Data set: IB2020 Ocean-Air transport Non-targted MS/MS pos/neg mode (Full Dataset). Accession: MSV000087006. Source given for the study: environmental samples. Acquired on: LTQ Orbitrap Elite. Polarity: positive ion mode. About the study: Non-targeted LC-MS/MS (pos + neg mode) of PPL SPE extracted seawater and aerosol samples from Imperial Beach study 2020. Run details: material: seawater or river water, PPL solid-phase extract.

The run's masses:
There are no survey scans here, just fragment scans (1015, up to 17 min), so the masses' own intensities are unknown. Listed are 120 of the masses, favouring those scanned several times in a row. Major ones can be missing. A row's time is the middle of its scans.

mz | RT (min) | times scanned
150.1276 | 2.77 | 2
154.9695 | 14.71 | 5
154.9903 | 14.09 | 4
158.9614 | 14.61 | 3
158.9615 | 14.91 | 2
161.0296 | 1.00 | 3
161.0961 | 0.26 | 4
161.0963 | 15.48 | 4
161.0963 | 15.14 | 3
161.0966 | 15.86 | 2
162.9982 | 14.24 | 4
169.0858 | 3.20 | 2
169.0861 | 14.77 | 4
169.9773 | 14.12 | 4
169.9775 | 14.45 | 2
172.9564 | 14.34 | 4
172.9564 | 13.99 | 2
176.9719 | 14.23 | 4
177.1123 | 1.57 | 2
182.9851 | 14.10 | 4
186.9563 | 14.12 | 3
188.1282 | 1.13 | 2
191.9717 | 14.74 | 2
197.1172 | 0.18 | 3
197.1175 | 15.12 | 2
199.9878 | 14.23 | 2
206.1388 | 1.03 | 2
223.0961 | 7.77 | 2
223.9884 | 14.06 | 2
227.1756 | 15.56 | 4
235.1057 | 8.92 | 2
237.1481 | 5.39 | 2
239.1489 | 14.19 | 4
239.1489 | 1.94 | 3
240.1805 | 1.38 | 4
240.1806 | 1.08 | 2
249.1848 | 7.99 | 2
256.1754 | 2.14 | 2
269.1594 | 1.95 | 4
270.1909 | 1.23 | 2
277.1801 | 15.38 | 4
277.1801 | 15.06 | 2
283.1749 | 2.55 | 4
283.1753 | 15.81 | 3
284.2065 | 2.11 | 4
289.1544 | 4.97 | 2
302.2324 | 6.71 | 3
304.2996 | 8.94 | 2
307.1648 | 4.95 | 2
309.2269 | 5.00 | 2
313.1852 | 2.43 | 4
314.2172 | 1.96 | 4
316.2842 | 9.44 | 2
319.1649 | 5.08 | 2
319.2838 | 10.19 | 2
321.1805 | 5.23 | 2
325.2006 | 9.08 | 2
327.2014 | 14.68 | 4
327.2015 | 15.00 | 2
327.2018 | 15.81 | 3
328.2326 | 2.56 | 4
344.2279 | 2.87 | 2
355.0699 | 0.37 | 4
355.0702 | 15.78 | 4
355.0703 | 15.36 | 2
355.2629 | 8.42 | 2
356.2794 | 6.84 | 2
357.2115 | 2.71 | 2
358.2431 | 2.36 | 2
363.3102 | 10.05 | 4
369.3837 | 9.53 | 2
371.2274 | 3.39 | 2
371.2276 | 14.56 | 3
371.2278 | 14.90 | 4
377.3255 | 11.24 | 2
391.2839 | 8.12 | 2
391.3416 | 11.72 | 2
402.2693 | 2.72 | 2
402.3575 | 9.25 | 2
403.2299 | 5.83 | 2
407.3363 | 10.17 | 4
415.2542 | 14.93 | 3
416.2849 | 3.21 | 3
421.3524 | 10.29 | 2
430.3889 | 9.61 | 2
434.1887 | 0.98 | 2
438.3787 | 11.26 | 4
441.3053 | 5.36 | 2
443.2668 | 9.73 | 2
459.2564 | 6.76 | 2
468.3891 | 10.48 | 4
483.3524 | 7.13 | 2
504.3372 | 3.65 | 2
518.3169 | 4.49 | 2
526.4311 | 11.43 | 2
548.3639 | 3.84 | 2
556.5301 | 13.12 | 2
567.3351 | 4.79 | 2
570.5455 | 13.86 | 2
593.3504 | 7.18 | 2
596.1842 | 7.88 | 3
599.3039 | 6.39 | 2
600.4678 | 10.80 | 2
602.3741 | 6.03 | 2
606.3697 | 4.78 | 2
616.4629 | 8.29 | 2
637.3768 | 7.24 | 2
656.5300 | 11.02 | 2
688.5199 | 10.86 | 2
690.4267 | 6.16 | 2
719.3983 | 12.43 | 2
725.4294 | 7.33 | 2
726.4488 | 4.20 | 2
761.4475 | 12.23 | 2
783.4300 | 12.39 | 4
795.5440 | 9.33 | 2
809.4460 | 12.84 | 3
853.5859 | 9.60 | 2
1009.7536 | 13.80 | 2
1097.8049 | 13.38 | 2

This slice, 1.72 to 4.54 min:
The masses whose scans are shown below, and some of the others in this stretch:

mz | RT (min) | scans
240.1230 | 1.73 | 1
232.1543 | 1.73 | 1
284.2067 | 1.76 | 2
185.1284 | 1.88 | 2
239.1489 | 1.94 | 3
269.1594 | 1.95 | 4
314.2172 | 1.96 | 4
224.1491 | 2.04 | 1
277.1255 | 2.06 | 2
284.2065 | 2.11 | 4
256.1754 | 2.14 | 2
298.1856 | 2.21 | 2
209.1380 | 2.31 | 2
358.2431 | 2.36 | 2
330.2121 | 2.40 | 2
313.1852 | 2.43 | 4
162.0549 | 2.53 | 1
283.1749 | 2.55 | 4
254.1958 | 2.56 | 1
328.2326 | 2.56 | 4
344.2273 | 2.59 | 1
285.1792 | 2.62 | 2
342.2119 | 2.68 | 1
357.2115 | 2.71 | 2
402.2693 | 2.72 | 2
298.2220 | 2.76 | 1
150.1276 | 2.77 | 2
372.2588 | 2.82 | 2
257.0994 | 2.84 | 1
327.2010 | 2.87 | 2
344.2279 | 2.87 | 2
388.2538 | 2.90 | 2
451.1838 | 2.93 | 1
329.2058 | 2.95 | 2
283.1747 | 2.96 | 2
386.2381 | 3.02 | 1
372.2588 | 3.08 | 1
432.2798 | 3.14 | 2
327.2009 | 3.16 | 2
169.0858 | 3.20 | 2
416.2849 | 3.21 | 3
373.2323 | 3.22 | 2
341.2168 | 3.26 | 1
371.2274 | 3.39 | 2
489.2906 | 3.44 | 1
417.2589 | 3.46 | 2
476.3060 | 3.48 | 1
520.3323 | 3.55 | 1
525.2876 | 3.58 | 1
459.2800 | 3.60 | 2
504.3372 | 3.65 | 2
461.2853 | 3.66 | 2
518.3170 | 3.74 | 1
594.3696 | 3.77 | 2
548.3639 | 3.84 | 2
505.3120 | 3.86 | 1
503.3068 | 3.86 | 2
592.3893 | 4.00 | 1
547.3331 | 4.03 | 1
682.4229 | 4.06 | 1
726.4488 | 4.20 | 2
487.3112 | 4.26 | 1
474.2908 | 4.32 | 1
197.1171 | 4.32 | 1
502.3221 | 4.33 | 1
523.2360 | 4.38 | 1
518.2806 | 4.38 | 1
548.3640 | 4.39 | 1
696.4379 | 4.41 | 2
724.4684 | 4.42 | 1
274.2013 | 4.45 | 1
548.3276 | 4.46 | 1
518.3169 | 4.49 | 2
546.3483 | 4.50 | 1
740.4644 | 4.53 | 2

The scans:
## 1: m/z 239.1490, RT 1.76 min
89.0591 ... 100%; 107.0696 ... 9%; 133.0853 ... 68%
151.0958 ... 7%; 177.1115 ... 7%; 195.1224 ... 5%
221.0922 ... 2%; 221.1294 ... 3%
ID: Ion formula C10H23O6+; adduct and structure open. Confidence 1.00. Class: Organooxygen compounds. Possibly formed in the source.
Annotated peaks: 89.0591 C4H9O2+; 107.0696 C4H11O3+; 151.0958 C6H15O4+ (loss of C4H8O2); 177.1115 C8H17O4+ (loss of C2H6O2); 195.1224 C8H19O5+ (loss of C2H4O)

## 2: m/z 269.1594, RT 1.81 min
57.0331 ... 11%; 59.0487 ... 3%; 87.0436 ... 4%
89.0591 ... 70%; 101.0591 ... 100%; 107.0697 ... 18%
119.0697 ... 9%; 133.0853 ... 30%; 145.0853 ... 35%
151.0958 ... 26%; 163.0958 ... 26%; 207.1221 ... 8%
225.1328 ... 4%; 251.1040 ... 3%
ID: Ion C11H25O7+, likely [M+H]+ of C11H24O7; structure open. Confidence 0.99. Class: Glycerolipids.
Candidates for C11H24O7 [M+H]+, with the chance of each: 1,3-bis[2-(2-hydroxyethoxy)ethoxy]propan-2-ol, OCCOCCOCC(O)COCCOCCO: 15%; OCCOCCOCCOCC(O)COCCO (in silico): 8%; OCCOCCOCCOCCOCC(O)CO: 8%; 2-[2-[1,3-bis(2-hydroxyethoxy)propan-2-yloxy]ethoxy]ethanol, OCCOCCOC(COCCO)COCCO: 4%; none of these: 65%
Annotated peaks: 57.0331 C3H5O+; 89.0591 C4H9O2+; 101.0591 C5H9O2+; 107.0697 C4H11O3+; 119.0697 C5H11O3+; 145.0853 C7H13O3+; 151.0958 C6H15O4+; 163.0958 C7H15O4+; 207.1221 C9H19O5+ (loss of C2H6O2); 225.1328 C9H21O6+ (loss of C2H4O)

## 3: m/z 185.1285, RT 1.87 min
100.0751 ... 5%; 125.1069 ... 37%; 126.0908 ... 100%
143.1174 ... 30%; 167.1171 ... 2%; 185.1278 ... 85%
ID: Ion formula C9H17N2O2+; adduct and structure open. Confidence 1.00. Class: Pyrrolidines.
Annotated peaks: 100.0751 C5H10NO+ (loss of C4H7NO); 125.1069 C7H13N2+ (loss of C2H4O2); 126.0908 C7H12NO+ (loss of C2H5NO); 143.1174 C7H15N2O+ (loss of C2H2O); 185.1278 C9H17N2O2+ precursor

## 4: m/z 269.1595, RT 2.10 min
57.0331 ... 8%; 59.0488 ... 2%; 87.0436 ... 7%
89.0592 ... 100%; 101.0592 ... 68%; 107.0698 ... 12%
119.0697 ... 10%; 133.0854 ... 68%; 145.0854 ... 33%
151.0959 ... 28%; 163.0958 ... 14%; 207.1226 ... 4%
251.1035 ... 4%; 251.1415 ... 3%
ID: Ion C11H25O7+, likely [M+H]+ of C11H24O7; structure open. Confidence 0.99. Class: Glycerolipids.
Candidates for C11H24O7 [M+H]+, with the chance of each: 1,3-bis[2-(2-hydroxyethoxy)ethoxy]propan-2-ol, OCCOCCOCC(O)COCCOCCO: 15%; OCCOCCOCCOCC(O)COCCO (in silico): 8%; OCCOCCOCCOCCOCC(O)CO: 8%; 2-[2-[1,3-bis(2-hydroxyethoxy)propan-2-yloxy]ethoxy]ethanol, OCCOCCOC(COCCO)COCCO: 4%; none of these: 65%
Annotated peaks: 57.0331 C3H5O+; 87.0436 C4H7O2+; 89.0592 C4H9O2+; 101.0592 C5H9O2+; 107.0698 C4H11O3+; 119.0697 C5H11O3+; 145.0854 C7H13O3+; 151.0959 C6H15O4+; 163.0958 C7H15O4+

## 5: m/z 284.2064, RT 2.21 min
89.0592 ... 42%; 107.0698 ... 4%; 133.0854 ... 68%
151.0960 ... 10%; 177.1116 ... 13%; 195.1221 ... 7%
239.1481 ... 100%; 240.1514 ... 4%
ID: Ion C12H30NO6+, likely [M+NH4]+ of C12H26O6; structure open. Confidence 0.92. Class: Organooxygen compounds.
Candidates for C12H26O6 [M+NH4]+, with the chance of each: 3,6,9,12,15-Pentaoxaheptadecan-1-ol, CCOCCOCCOCCOCCOCCO: 52%; none of these: 48%
Annotated peaks: 89.0592 C4H9O2+; 151.0960 C6H15O4+; 195.1221 C8H19O5+ (loss of C4H11NO); 239.1481 C10H23O6+ (loss of C2H7N)

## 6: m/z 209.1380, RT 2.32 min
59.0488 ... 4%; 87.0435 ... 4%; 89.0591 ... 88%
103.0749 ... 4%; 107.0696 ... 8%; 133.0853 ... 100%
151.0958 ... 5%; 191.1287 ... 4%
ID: Ion C9H21O5+, likely [M+H]+ of C9H20O5; structure open. Confidence 0.97. Class: Organooxygen compounds.
Candidates for C9H20O5 [M+H]+, with the chance of each: 2-[2-[2-(2-hydroxyethoxy)ethoxy]ethoxy]propan-1-ol, CC(CO)OCCOCCOCCO (in silico): 16%; COCCOCCOCCOCCO: 6%; none of these: 78%
Annotated peaks: 59.0488 C3H7O+; 89.0591 C4H9O2+; 107.0696 C4H11O3+; 151.0958 C6H15O4+ (loss of C3H6O)

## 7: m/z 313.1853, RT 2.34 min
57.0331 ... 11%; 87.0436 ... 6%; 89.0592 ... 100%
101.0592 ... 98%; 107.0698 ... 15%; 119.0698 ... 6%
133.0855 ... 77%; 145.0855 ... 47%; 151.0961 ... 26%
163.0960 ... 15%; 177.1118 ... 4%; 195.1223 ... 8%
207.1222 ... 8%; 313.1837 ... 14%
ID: Ion C13H29O8+, likely [M+H]+ of C13H28O8; structure open. Confidence 0.98. Class: Glycerolipids.
Candidates for C13H28O8 [M+H]+, with the chance of each: OCCOCCOCCOCC(O)COCCOCCO (in silico): 13%; OCCOCCOCCOCC(CO)OCCOCCO: 8%; OCCOCCOCC(COCCO)OCCOCCO: 4%; pentaerythritol ethoxylate (3/4 EO/OH), OCCOCC(COCCO)(COCCO)COCCO: 3%; none of these: 72%
Annotated peaks: 57.0331 C3H5O+; 87.0436 C4H7O2+; 89.0592 C4H9O2+; 101.0592 C5H9O2+; 107.0698 C4H11O3+; 119.0698 C5H11O3+; 145.0855 C7H13O3+; 151.0961 C6H15O4+; 163.0960 C7H15O4+; 195.1223 C8H19O5+; 207.1222 C9H19O5+; 313.1837 C13H29O8+ precursor

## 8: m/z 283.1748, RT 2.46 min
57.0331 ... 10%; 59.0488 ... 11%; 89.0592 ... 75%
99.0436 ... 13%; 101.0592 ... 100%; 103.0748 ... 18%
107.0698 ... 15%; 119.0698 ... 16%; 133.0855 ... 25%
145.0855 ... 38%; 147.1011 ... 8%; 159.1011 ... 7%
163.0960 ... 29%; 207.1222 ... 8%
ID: Ion formula C12H27O7+; adduct and structure open. Confidence 0.98.
Annotated peaks: 57.0331 C3H5O+; 59.0488 C3H7O+; 89.0592 C4H9O2+; 99.0436 C5H7O2+; 101.0592 C5H9O2+; 103.0748 C5H11O2+; 107.0698 C4H11O3+; 119.0698 C5H11O3+; 145.0855 C7H13O3+; 147.1011 C7H15O3+; 163.0960 C7H15O4+; 207.1222 C9H19O5+ (loss of C3H8O2)

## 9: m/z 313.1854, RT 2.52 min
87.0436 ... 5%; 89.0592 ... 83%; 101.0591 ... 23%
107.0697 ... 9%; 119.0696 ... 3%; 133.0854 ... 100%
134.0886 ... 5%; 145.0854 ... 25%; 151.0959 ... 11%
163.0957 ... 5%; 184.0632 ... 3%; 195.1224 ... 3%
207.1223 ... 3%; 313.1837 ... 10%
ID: Ion C13H29O8+, likely [M+H]+ of C13H28O8; structure open. Confidence 0.99. Class: Glycerolipids.
Annotated peaks: 87.0436 C4H7O2+; 89.0592 C4H9O2+; 101.0591 C5H9O2+; 107.0697 C4H11O3+; 145.0854 C7H13O3+; 151.0959 C6H15O4+; 163.0957 C7H15O4+; 313.1837 C13H29O8+ precursor

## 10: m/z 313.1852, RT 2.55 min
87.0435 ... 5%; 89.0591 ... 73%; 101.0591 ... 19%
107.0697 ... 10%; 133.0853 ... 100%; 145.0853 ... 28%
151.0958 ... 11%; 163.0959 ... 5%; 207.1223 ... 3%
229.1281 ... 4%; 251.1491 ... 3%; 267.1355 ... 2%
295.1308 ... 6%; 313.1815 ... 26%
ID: Ion C13H29O8+, likely [M+H]+ of C13H28O8; structure open. Confidence 1.00. Class: Glycerolipids.
Annotated peaks: 87.0435 C4H7O2+; 89.0591 C4H9O2+; 101.0591 C5H9O2+; 107.0697 C4H11O3+; 145.0853 C7H13O3+; 151.0958 C6H15O4+; 163.0959 C7H15O4+; 313.1815 C13H29O8+ precursor

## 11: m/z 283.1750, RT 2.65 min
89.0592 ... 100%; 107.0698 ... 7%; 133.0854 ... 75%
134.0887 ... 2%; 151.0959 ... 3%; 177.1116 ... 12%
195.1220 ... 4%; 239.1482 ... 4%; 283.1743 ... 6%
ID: [M+H]+, C12H26O7, C(COCCOCCOCCOCCO)OCCO, Hexaethylene glycol [level 2]. (Organic oxygen compounds > Organooxygen compounds).
Annotated peaks: 89.0592 C4H9O2+ (*CCOCCO); 151.0959 C6H15O4+ (*OCCOCCOCCO); 177.1116 C8H17O4+ (*CCOCCOCCOCCO); 195.1220 C8H19O5+ (*OCCOCCOCCOCCO); 239.1482 C10H23O6+ (loss of C2H4O); 283.1743 C12H27O7+ precursor

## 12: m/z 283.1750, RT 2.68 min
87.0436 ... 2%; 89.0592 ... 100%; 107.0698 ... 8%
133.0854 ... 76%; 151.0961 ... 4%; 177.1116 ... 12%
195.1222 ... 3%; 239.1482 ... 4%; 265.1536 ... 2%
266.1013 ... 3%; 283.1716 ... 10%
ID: C12H26O7, seen as [M+H]+. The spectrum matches Hexaethylene glycol, OCCOCCOCCOCCOCCOCCO (MSI level 2). No standard was run, so an isomer is possible. Class: Organic oxygen compounds > Organooxygen compounds.
Annotated peaks: 87.0436 C4H7O2+; 89.0592 C4H9O2+ (*CCOCCO); 151.0961 C6H15O4+ (*OCCOCCOCCO); 177.1116 C8H17O4+ (*CCOCCOCCOCCO); 195.1222 C8H19O5+ (*OCCOCCOCCOCCO); 239.1482 C10H23O6+ (loss of C2H4O); 283.1716 C12H27O7+ precursor

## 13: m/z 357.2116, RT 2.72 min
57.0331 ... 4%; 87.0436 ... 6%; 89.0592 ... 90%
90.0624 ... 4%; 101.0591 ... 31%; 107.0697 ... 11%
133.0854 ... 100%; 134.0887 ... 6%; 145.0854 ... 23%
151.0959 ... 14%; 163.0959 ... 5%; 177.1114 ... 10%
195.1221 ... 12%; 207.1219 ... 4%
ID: Ion formula C15H33O9+; adduct and structure open. Confidence 1.00. Class: Glycerolipids.
Annotated peaks: 87.0436 C4H7O2+; 89.0592 C4H9O2+; 101.0591 C5H9O2+; 107.0697 C4H11O3+; 145.0854 C7H13O3+; 151.0959 C6H15O4+; 163.0959 C7H15O4+; 177.1114 C8H17O4+; 195.1221 C8H19O5+

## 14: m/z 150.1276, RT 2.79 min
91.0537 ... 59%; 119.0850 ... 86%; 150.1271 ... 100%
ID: Ion formula C10H16N+; adduct and structure open. Confidence 1.00. Class: Benzene and substituted derivatives.
Annotated peaks: 91.0537 C7H7+ (loss of C3H9N); 119.0850 C9H11+ (loss of CH5N); 150.1271 C10H16N+ precursor

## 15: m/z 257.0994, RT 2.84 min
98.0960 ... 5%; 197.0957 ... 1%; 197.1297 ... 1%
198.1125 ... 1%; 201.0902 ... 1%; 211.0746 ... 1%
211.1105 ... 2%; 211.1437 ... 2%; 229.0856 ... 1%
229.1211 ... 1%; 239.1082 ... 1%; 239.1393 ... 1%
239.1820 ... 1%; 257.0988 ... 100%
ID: Ion formula C10H18NaO6+; adduct and structure open. This ion alone may not settle the call.

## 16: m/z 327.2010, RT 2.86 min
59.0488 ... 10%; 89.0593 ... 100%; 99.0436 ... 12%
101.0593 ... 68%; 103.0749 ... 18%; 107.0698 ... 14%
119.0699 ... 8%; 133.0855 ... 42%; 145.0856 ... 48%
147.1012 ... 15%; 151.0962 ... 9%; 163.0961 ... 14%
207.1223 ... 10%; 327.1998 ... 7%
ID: Ion C14H31O8+, likely [M+H]+ of C14H30O8; structure open. Confidence 0.98.
Annotated peaks: 59.0488 C3H7O+; 89.0593 C4H9O2+; 99.0436 C5H7O2+; 101.0593 C5H9O2+; 103.0749 C5H11O2+; 107.0698 C4H11O3+; 119.0699 C5H11O3+; 145.0856 C7H13O3+; 147.1012 C7H15O3+; 151.0962 C6H15O4+; 163.0961 C7H15O4+; 207.1223 C9H19O5+; 327.1998 C14H31O8+ precursor

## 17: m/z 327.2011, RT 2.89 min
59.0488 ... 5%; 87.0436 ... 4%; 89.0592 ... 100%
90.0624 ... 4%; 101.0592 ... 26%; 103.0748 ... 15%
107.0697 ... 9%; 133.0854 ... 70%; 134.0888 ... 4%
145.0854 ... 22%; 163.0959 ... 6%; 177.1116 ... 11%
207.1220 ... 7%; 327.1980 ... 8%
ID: Ion C14H31O8+, likely [M+H]+ of C14H30O8; structure open. Confidence 0.98.
Annotated peaks: 59.0488 C3H7O+; 87.0436 C4H7O2+; 89.0592 C4H9O2+; 101.0592 C5H9O2+; 103.0748 C5H11O2+; 107.0697 C4H11O3+; 145.0854 C7H13O3+; 163.0959 C7H15O4+; 177.1116 C8H17O4+; 207.1220 C9H19O5+; 327.1980 C14H31O8+ precursor

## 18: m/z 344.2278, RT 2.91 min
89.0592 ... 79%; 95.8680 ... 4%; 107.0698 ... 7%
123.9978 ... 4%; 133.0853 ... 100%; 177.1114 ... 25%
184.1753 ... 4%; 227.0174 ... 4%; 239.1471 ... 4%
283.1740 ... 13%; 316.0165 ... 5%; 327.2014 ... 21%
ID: Appears at about the same time as scan 16, and together they fit one molecule, C14H30O8, as [M+H]+ there and [M+NH4]+ here. heptaethylene glycol, OCCOCCOCCOCCOCCOCCOCCO; C14H30O8, [M+NH4]+. No standard was run. Confidence 0.95. Class: Organooxygen compounds.
Candidates for C14H30O8 [M+NH4]+, with the chance of each: heptaethylene glycol, OCCOCCOCCOCCOCCOCCOCCO: 95%; none of these: 5%
Annotated peaks: 89.0592 C4H9O2+ (*CCOCCO); 107.0698 C4H11O3+ (*OCCOCCO); 177.1114 C8H17O4+ (*CCOCCOCCOCCO); 239.1471 C10H23O6+ (*OCCOCCOCCOCCOCCO); 283.1740 C12H27O7+ (*OCCOCCOCCOCCOCCOCCO)

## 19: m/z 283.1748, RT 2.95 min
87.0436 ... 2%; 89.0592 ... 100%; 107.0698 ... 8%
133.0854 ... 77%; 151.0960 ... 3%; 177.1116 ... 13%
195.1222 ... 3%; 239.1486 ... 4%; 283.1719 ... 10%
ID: [M+H]+ of Hexaethylene glycol (C12H26O7); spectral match. OCCOCCOCCOCCOCCOCCO. Belongs to Organic oxygen compounds > Organooxygen compounds.
Annotated peaks: 87.0436 C4H7O2+; 89.0592 C4H9O2+ (*CCOCCO); 151.0960 C6H15O4+ (*OCCOCCOCCO); 177.1116 C8H17O4+ (*CCOCCOCCOCCO); 195.1222 C8H19O5+ (*OCCOCCOCCOCCO); 239.1486 C10H23O6+ (loss of C2H4O); 283.1719 C12H27O7+ precursor

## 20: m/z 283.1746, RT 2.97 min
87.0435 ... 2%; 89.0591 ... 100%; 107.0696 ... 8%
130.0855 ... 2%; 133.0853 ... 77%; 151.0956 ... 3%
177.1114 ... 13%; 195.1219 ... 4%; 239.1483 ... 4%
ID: [M+H]+ of Hexaethylene glycol (C12H26O7); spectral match. OCCOCCOCCOCCOCCOCCO. (Organooxygen compounds).
Annotated peaks: 87.0435 C4H7O2+; 89.0591 C4H9O2+ (*CCOCCO); 151.0956 C6H15O4+ (*OCCOCCOCCO); 177.1114 C8H17O4+ (*CCOCCOCCOCCO); 195.1219 C8H19O5+ (*OCCOCCOCCOCCO); 239.1483 C10H23O6+ (loss of C2H4O)

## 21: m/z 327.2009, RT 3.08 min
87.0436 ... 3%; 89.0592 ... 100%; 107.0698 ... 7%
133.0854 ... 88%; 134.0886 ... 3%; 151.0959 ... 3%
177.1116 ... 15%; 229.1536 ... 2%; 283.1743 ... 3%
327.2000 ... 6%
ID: Ion formula C14H31O8+; adduct and structure open. Confidence 1.00. Class: Organooxygen compounds.
Annotated peaks: 89.0592 C4H9O2+; 107.0698 C4H11O3+; 177.1116 C8H17O4+; 327.2000 C14H31O8+ precursor

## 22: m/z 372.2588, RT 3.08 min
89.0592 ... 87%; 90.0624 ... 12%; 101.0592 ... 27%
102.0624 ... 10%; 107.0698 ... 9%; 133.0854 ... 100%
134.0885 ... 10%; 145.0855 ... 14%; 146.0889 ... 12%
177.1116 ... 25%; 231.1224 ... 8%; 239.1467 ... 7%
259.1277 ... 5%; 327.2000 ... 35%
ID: Ion C16H38NO8+, likely [M+NH4]+ of C16H34O8; structure open. Confidence 0.94. Class: Organooxygen compounds.
Annotated peaks: 89.0592 C4H9O2+; 101.0592 C5H9O2+; 107.0698 C4H11O3+; 145.0855 C7H13O3+; 177.1116 C8H17O4+; 327.2000 C14H31O8+ (loss of C2H7N)

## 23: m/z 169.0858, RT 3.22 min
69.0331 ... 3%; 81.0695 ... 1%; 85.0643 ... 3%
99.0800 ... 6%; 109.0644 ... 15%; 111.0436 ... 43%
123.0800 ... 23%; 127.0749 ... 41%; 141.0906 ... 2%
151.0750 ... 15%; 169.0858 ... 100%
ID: Ion C9H13O3+, likely [M+H]+ of C9H12O3; structure open. Confidence 0.90.
Candidates for C9H12O3 [M+H]+, with the chance of each: 2-methyl-2-(2-oxopropyl)cyclopentane-1,3-dione, CC(=O)CC1(C)C(=O)CCC1=O: 4%; 2-(3-oxobutyl)cyclopentane-1,3-dione, CC(=O)CCC1C(=O)CCC1=O: 4%; 2-acetyl-5-methylcyclohexane-1,3-dione, CC(=O)C1C(=O)CC(C)CC1=O: 3%; none of these: 89%
Annotated peaks: 69.0331 C4H5O+; 85.0643 C5H9O+ (loss of C4H4O2); 99.0800 C6H11O+ (loss of C3H2O2); 109.0644 C7H9O+ (loss of C2H4O2); 111.0436 C6H7O2+ (loss of C3H6O); 123.0800 C8H11O+ (loss of CH2O2); 127.0749 C7H11O2+ (loss of C2H2O); 141.0906 C8H13O2+ (loss of CO); 151.0750 C9H11O2+ (loss of H2O); 169.0858 C9H13O3+ precursor

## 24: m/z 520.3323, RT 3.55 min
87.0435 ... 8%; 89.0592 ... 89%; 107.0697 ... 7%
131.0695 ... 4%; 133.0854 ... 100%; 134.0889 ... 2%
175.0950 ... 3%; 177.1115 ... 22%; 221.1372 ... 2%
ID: Putatively undecaethylene glycol (C22H46O12, [M+NH4]+): OCCOCCOCCOCCOCCOCCOCCOCCOCCOCCOCCO. Belongs to Organic oxygen compounds / Organooxygen compounds.
Annotated peaks: 87.0435 C4H7O2+; 89.0592 C4H9O2+ (*CCOCCO); 131.0695 C6H11O3+; 175.0950 C8H15O4+; 177.1115 C8H17O4+ (*CCOCCOCCOCCO); 221.1372 C10H21O5+ (*CCOCCOCCOCCOCCO)

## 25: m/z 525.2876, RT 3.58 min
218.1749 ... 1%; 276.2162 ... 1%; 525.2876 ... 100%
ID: Appears at about the same time as scan 24, and together they fit one molecule, C22H46O12, as [M+NH4]+ there and [M+Na]+ here. So this ion is probably C22H46NaO12+.

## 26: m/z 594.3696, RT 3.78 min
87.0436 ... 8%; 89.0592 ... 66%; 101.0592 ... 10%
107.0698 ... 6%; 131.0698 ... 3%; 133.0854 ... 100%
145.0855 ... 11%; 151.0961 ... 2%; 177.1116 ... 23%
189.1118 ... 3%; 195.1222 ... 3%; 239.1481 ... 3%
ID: Ion C25H56NO14+, likely [M+NH4]+ of C25H52O14; structure open. Confidence 0.97. Class: Glycerolipids.
Candidates for C25H52O14 [M+NH4]+, with the chance of each: OCCOCCOCCOCCOCCOCCOCC(O)COCCOCCOCCOCCOCCO (in silico): 7%; OCCOCCOCCOCCOCCOCCOCCOCCOCCOCCOCCOCC(O)CO (in silico): 5%; COC(O)COCCOCCOCCOCCOCCOCCOCCOCCOCCOCCOCCO: 4%; OCCOCCOCCOCCOCCOCCOCCOCC(O)COCCOCCOCCOCCO (in silico): 3%; none of these: 81%
Annotated peaks: 87.0436 C4H7O2+; 89.0592 C4H9O2+; 101.0592 C5H9O2+; 107.0698 C4H11O3+; 145.0855 C7H13O3+; 177.1116 C8H17O4+

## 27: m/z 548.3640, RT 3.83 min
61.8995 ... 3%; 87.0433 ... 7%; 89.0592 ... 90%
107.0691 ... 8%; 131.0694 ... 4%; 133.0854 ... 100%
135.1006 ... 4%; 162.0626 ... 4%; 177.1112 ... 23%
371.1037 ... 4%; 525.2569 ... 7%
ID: Ion C24H54NO12+, likely [M+NH4]+ of C24H50O12; structure open. Confidence 0.94. Class: Organooxygen compounds.
Candidates for C24H50O12 [M+NH4]+, with the chance of each: CCOCCOCCOCCOCCOCCOCCOCCOCCOCCOCCOCCO (in silico): 13%; none of these: 87%
Annotated peaks: 87.0433 C4H7O2+; 89.0592 C4H9O2+; 107.0691 C4H11O3+; 131.0694 C6H11O3+; 135.1006 C6H15O3+; 177.1112 C8H17O4+

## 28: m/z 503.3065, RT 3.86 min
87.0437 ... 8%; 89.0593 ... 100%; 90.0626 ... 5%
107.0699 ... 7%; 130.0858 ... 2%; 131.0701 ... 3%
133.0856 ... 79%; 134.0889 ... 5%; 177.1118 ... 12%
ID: [M+H]+ of undecaethylene glycol (C22H46O12); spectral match. OCCOCCOCCOCCOCCOCCOCCOCCOCCOCCOCCO No standard was run, so an isomer is possible. Class: Organic oxygen compounds / Organooxygen compounds.
Annotated peaks: 87.0437 C4H7O2+; 89.0593 C4H9O2+ (*CCOCCO); 107.0699 C4H11O3+ (*OCCOCCO); 131.0701 C6H11O3+; 177.1118 C8H17O4+ (*CCOCCOCCOCCO)

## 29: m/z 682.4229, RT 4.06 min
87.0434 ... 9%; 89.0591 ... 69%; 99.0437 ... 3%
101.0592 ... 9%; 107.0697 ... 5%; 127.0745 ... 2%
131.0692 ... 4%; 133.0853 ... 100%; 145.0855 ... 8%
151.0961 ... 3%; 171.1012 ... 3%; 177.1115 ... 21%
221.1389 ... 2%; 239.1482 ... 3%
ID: Ion C29H64NO16+, likely [M+NH4]+ of C29H60O16; structure open. Confidence 0.79.
Candidates for C29H60O16 [M+NH4]+, with the chance of each: OCCOCCOCCOCCOCCOCCOCCOCC(O)COCCOCCOCCOCCOCCOCCO (in silico): 9%; COC(O)COCCOCCOCCOCCOCCOCCOCCOCCOCCOCCOCCOCCOCCO: 5%; OCCOCCOCCOCCOCCOCCOCC(O)CC(O)COCCOCCOCCOCCOCCOCCO (in silico): 3%; none of these: 83%
Annotated peaks: 87.0434 C4H7O2+; 89.0591 C4H9O2+; 101.0592 C5H9O2+; 107.0697 C4H11O3+; 145.0855 C7H13O3+; 177.1115 C8H17O4+

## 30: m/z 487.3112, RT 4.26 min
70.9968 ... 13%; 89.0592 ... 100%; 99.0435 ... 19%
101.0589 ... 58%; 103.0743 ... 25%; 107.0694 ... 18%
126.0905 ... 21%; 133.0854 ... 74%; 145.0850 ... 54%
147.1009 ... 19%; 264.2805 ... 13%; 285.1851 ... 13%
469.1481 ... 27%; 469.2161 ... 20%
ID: Ion C22H47O11+, likely [M+H]+ of C22H46O11; structure open. Confidence 0.71.
Candidates for C22H46O11 [M+H]+, with the chance of each: COCCOCCOCCOCCOCCOCCOCCOCCOCCOCCOC: 49%; none of these: 51%
Annotated peaks: 89.0592 C4H9O2+; 99.0435 C5H7O2+; 101.0589 C5H9O2+; 103.0743 C5H11O2+; 107.0694 C4H11O3+; 145.0850 C7H13O3+; 147.1009 C7H15O3+

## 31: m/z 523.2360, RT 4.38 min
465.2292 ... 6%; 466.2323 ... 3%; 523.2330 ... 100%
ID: Best ion formula, uncertain: C21H40NaO13+. Confidence 0.50.
Candidates for C21H40O13 [M+Na]+, with the chance of each: COC(=O)COCCOCCOCCOCCOCCOCCOCCOCCOCC(=O)O: 46%; none of these: 54%
Annotated peaks: 465.2292 C19H38NaO11+ (loss of C2H2O2); 523.2330 C21H40NaO13+ precursor

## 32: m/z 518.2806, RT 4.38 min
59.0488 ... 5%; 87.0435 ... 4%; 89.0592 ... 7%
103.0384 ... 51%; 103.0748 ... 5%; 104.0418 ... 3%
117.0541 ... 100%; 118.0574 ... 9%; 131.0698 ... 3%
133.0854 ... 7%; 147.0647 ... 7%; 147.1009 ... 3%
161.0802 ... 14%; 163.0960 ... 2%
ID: [M+NH4]+ of C21H40O13; best candidate, uncertain: COC(=O)COCCOCCOCCOCCOCCOCCOCCOCCOCC(=O)O. Confidence 0.67. Class: Carboxylic acids and derivatives.
Candidates for C21H40O13 [M+NH4]+, with the chance of each: COC(=O)COCCOCCOCCOCCOCCOCCOCCOCCOCC(=O)O: 67%; none of these: 33%
Annotated peaks: 59.0488 C3H7O+; 87.0435 C4H7O2+; 89.0592 C4H9O2+; 103.0384 C4H7O3+; 103.0748 C5H11O2+; 117.0541 C5H9O3+; 147.0647 C6H11O4+; 161.0802 C7H13O4+

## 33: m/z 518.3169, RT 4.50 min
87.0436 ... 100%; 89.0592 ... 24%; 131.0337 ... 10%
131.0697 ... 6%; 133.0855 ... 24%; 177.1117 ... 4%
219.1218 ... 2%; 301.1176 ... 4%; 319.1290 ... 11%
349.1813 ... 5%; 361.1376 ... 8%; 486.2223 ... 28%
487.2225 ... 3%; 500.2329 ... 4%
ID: Ion C22H48NO12+, likely [M+NH4]+ of C22H44O12; structure open. Confidence 0.94.
Candidates for C22H44O12 [M+NH4]+, with the chance of each: COC(=O)CCOCCOCCOCCOCCOCCOCCOCCOCCOCCO: 28%; CC(=O)OCCOCCOCCOCCOCCOCCOCCOCCOCCOCCO (in silico): 6%; none of these: 66%
Annotated peaks: 87.0436 C4H7O2+; 89.0592 C4H9O2+; 131.0337 C5H7O4+; 131.0697 C6H11O3+

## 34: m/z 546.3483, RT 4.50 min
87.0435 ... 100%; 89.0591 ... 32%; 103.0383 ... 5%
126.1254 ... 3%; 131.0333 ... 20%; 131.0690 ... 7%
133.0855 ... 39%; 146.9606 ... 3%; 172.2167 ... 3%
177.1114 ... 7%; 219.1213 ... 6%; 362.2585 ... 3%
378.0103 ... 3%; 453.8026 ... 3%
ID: Ion C24H52NO12+, likely [M+NH4]+ of C24H48O12; structure open. Confidence 0.88.
Candidates, with the chance of each: C=COCCOCCOCCOCCOCCOCCOCCOCCOCCOCCOCCO as [M+NH4]+: 28%; NCCOCCOCCOCCOCCOCCOCCOCCOCCOCCOCCOCCO as [M+H]+: 19%; CCOCCOCCOCCOCCOCCOCCOCCOCCOCCOCCOC(C)=O as [M+NH4]+: 8%; OCCOCCOCCOCCOCCOCCNCCOCCOCCOCCOCCOCCO as [M+H]+: 4%; none of these: 41%
Annotated peaks: 87.0435 C4H7O2+; 89.0591 C4H9O2+; 103.0383 C4H7O3+; 131.0333 C5H7O4+; 131.0690 C6H11O3+; 177.1114 C8H17O4+; 219.1213 C10H19O5+

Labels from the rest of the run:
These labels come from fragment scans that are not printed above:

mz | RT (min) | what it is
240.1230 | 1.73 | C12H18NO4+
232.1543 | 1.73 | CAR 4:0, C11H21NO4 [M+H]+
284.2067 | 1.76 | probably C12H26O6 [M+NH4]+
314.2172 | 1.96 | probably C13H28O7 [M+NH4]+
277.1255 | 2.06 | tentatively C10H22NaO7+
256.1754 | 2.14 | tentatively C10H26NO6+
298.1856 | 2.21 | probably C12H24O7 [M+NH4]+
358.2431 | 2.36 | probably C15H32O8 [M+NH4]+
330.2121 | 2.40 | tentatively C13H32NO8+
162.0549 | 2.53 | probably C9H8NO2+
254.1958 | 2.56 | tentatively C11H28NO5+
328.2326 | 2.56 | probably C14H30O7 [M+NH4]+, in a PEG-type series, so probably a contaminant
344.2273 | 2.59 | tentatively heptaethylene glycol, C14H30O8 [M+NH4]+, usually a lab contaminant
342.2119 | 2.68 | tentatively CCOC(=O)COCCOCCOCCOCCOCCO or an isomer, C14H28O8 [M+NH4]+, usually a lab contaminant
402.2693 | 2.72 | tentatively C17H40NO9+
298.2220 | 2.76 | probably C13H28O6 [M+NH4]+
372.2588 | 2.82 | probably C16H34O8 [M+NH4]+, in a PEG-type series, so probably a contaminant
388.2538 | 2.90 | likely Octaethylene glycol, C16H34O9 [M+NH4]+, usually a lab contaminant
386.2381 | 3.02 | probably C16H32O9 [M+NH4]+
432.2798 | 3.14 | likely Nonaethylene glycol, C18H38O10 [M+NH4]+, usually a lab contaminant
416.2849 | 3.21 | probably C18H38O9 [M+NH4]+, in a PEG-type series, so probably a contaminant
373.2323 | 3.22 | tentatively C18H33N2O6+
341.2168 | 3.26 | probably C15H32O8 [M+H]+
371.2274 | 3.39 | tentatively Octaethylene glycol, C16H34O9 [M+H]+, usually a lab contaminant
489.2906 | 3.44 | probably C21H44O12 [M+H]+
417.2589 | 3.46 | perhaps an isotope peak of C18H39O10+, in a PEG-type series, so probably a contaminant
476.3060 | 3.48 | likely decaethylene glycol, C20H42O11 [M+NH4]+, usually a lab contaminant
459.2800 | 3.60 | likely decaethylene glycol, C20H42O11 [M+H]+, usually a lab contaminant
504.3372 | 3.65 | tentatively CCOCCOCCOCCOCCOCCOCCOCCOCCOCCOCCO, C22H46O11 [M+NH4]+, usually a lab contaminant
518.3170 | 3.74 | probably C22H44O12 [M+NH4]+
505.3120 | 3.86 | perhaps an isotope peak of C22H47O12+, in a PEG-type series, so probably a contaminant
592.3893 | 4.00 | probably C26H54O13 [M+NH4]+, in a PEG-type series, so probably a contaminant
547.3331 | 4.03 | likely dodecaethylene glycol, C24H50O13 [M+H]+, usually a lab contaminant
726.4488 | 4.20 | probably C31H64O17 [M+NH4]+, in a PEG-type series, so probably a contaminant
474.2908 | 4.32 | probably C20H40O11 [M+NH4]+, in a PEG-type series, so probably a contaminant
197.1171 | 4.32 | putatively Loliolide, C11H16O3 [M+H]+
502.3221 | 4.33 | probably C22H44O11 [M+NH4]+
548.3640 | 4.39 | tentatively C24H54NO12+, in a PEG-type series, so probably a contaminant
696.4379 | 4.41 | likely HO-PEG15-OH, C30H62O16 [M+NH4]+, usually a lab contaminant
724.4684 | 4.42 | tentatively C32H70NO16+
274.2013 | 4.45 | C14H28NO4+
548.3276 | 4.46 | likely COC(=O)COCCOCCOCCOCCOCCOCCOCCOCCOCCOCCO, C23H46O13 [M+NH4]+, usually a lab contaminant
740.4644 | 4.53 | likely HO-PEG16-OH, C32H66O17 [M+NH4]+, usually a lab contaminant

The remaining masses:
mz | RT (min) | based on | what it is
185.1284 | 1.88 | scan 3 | C9H17N2O2+
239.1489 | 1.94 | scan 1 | C10H23O6+
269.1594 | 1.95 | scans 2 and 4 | probably C11H24O7 [M+H]+
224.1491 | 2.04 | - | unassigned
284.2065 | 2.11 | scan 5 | probably C12H26O6 [M+NH4]+, in a PEG-type series, so probably a contaminant
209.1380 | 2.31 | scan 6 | probably C9H20O5 [M+H]+
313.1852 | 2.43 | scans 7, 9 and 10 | probably C13H28O8 [M+H]+
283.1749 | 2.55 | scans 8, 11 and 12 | putatively Hexaethylene glycol, C12H26O7 [M+H]+, usually a lab contaminant
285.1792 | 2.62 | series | probably a PEG-type polymer or detergent, in a series 44.026 Da apart in neutral mass
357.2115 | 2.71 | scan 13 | C15H33O9+
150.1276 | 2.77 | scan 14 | C10H16N+
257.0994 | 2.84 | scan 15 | probably C10H18NaO6+
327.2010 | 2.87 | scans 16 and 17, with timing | probably [M+H]+ of the molecule that gives 344.2279 (heptaethylene glycol), usually a lab contaminant
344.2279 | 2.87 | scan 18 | heptaethylene glycol, C14H30O8 [M+NH4]+, usually a lab contaminant
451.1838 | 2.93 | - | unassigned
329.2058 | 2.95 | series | probably a PEG-type polymer or detergent, in a series 44.026 Da apart in neutral mass
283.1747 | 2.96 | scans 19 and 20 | putatively Hexaethylene glycol, C12H26O7 [M+H]+, usually a lab contaminant
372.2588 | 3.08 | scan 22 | probably C16H34O8 [M+NH4]+, in a PEG-type series, so probably a contaminant
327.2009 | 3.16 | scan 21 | C14H31O8+, in a PEG-type series, so probably a contaminant
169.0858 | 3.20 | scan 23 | probably C9H12O3 [M+H]+
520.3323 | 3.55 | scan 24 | putatively undecaethylene glycol, C22H46O12 [M+NH4]+, usually a lab contaminant
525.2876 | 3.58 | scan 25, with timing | probably [M+Na]+ of the molecule that gives 520.3323 (putatively undecaethylene glycol), usually a lab contaminant
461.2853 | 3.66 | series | probably a PEG-type polymer or detergent, in a series 44.026 Da apart in neutral mass
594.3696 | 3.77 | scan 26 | probably C25H52O14 [M+NH4]+, in a PEG-type series, so probably a contaminant
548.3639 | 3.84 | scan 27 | probably C24H50O12 [M+NH4]+, in a PEG-type series, so probably a contaminant
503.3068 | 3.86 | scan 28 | putatively undecaethylene glycol, C22H46O12 [M+H]+, usually a lab contaminant
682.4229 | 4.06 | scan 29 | probably C29H60O16 [M+NH4]+, in a PEG-type series, so probably a contaminant
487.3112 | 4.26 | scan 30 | probably C22H46O11 [M+H]+
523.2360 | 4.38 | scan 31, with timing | probably [M+Na]+ of the molecule that gives 518.2806 (tentatively COC(=O)COCCOCCOCCOCCOCCOCCOCCOCCOCC(=O)O), usually a lab contaminant
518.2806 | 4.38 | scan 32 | tentatively COC(=O)COCCOCCOCCOCCOCCOCCOCCOCCOCC(=O)O, C21H40O13 [M+NH4]+, usually a lab contaminant
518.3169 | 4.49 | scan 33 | probably C22H44O12 [M+NH4]+, in a PEG-type series, so probably a contaminant
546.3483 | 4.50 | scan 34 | probably C24H48O12 [M+NH4]+

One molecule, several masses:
- At 2.87 min, 2 masses probably come from one molecule, heptaethylene glycol (C14H30O8), usually a lab contaminant: 344.2279 [M+NH4]+ and 327.2010 [M+H]+.
- At 3.55 min, 2 masses probably come from one molecule, putatively undecaethylene glycol (C22H46O12), usually a lab contaminant: 520.3323 [M+NH4]+ and 525.2876 [M+Na]+.
- At 4.38 min, 2 masses probably come from one molecule, tentatively COC(=O)COCCOCCOCCOCCOCCOCCOCCOCCOCC(=O)O (C21H40O13), usually a lab contaminant: 518.2806 [M+NH4]+ and 523.2360 [M+Na]+.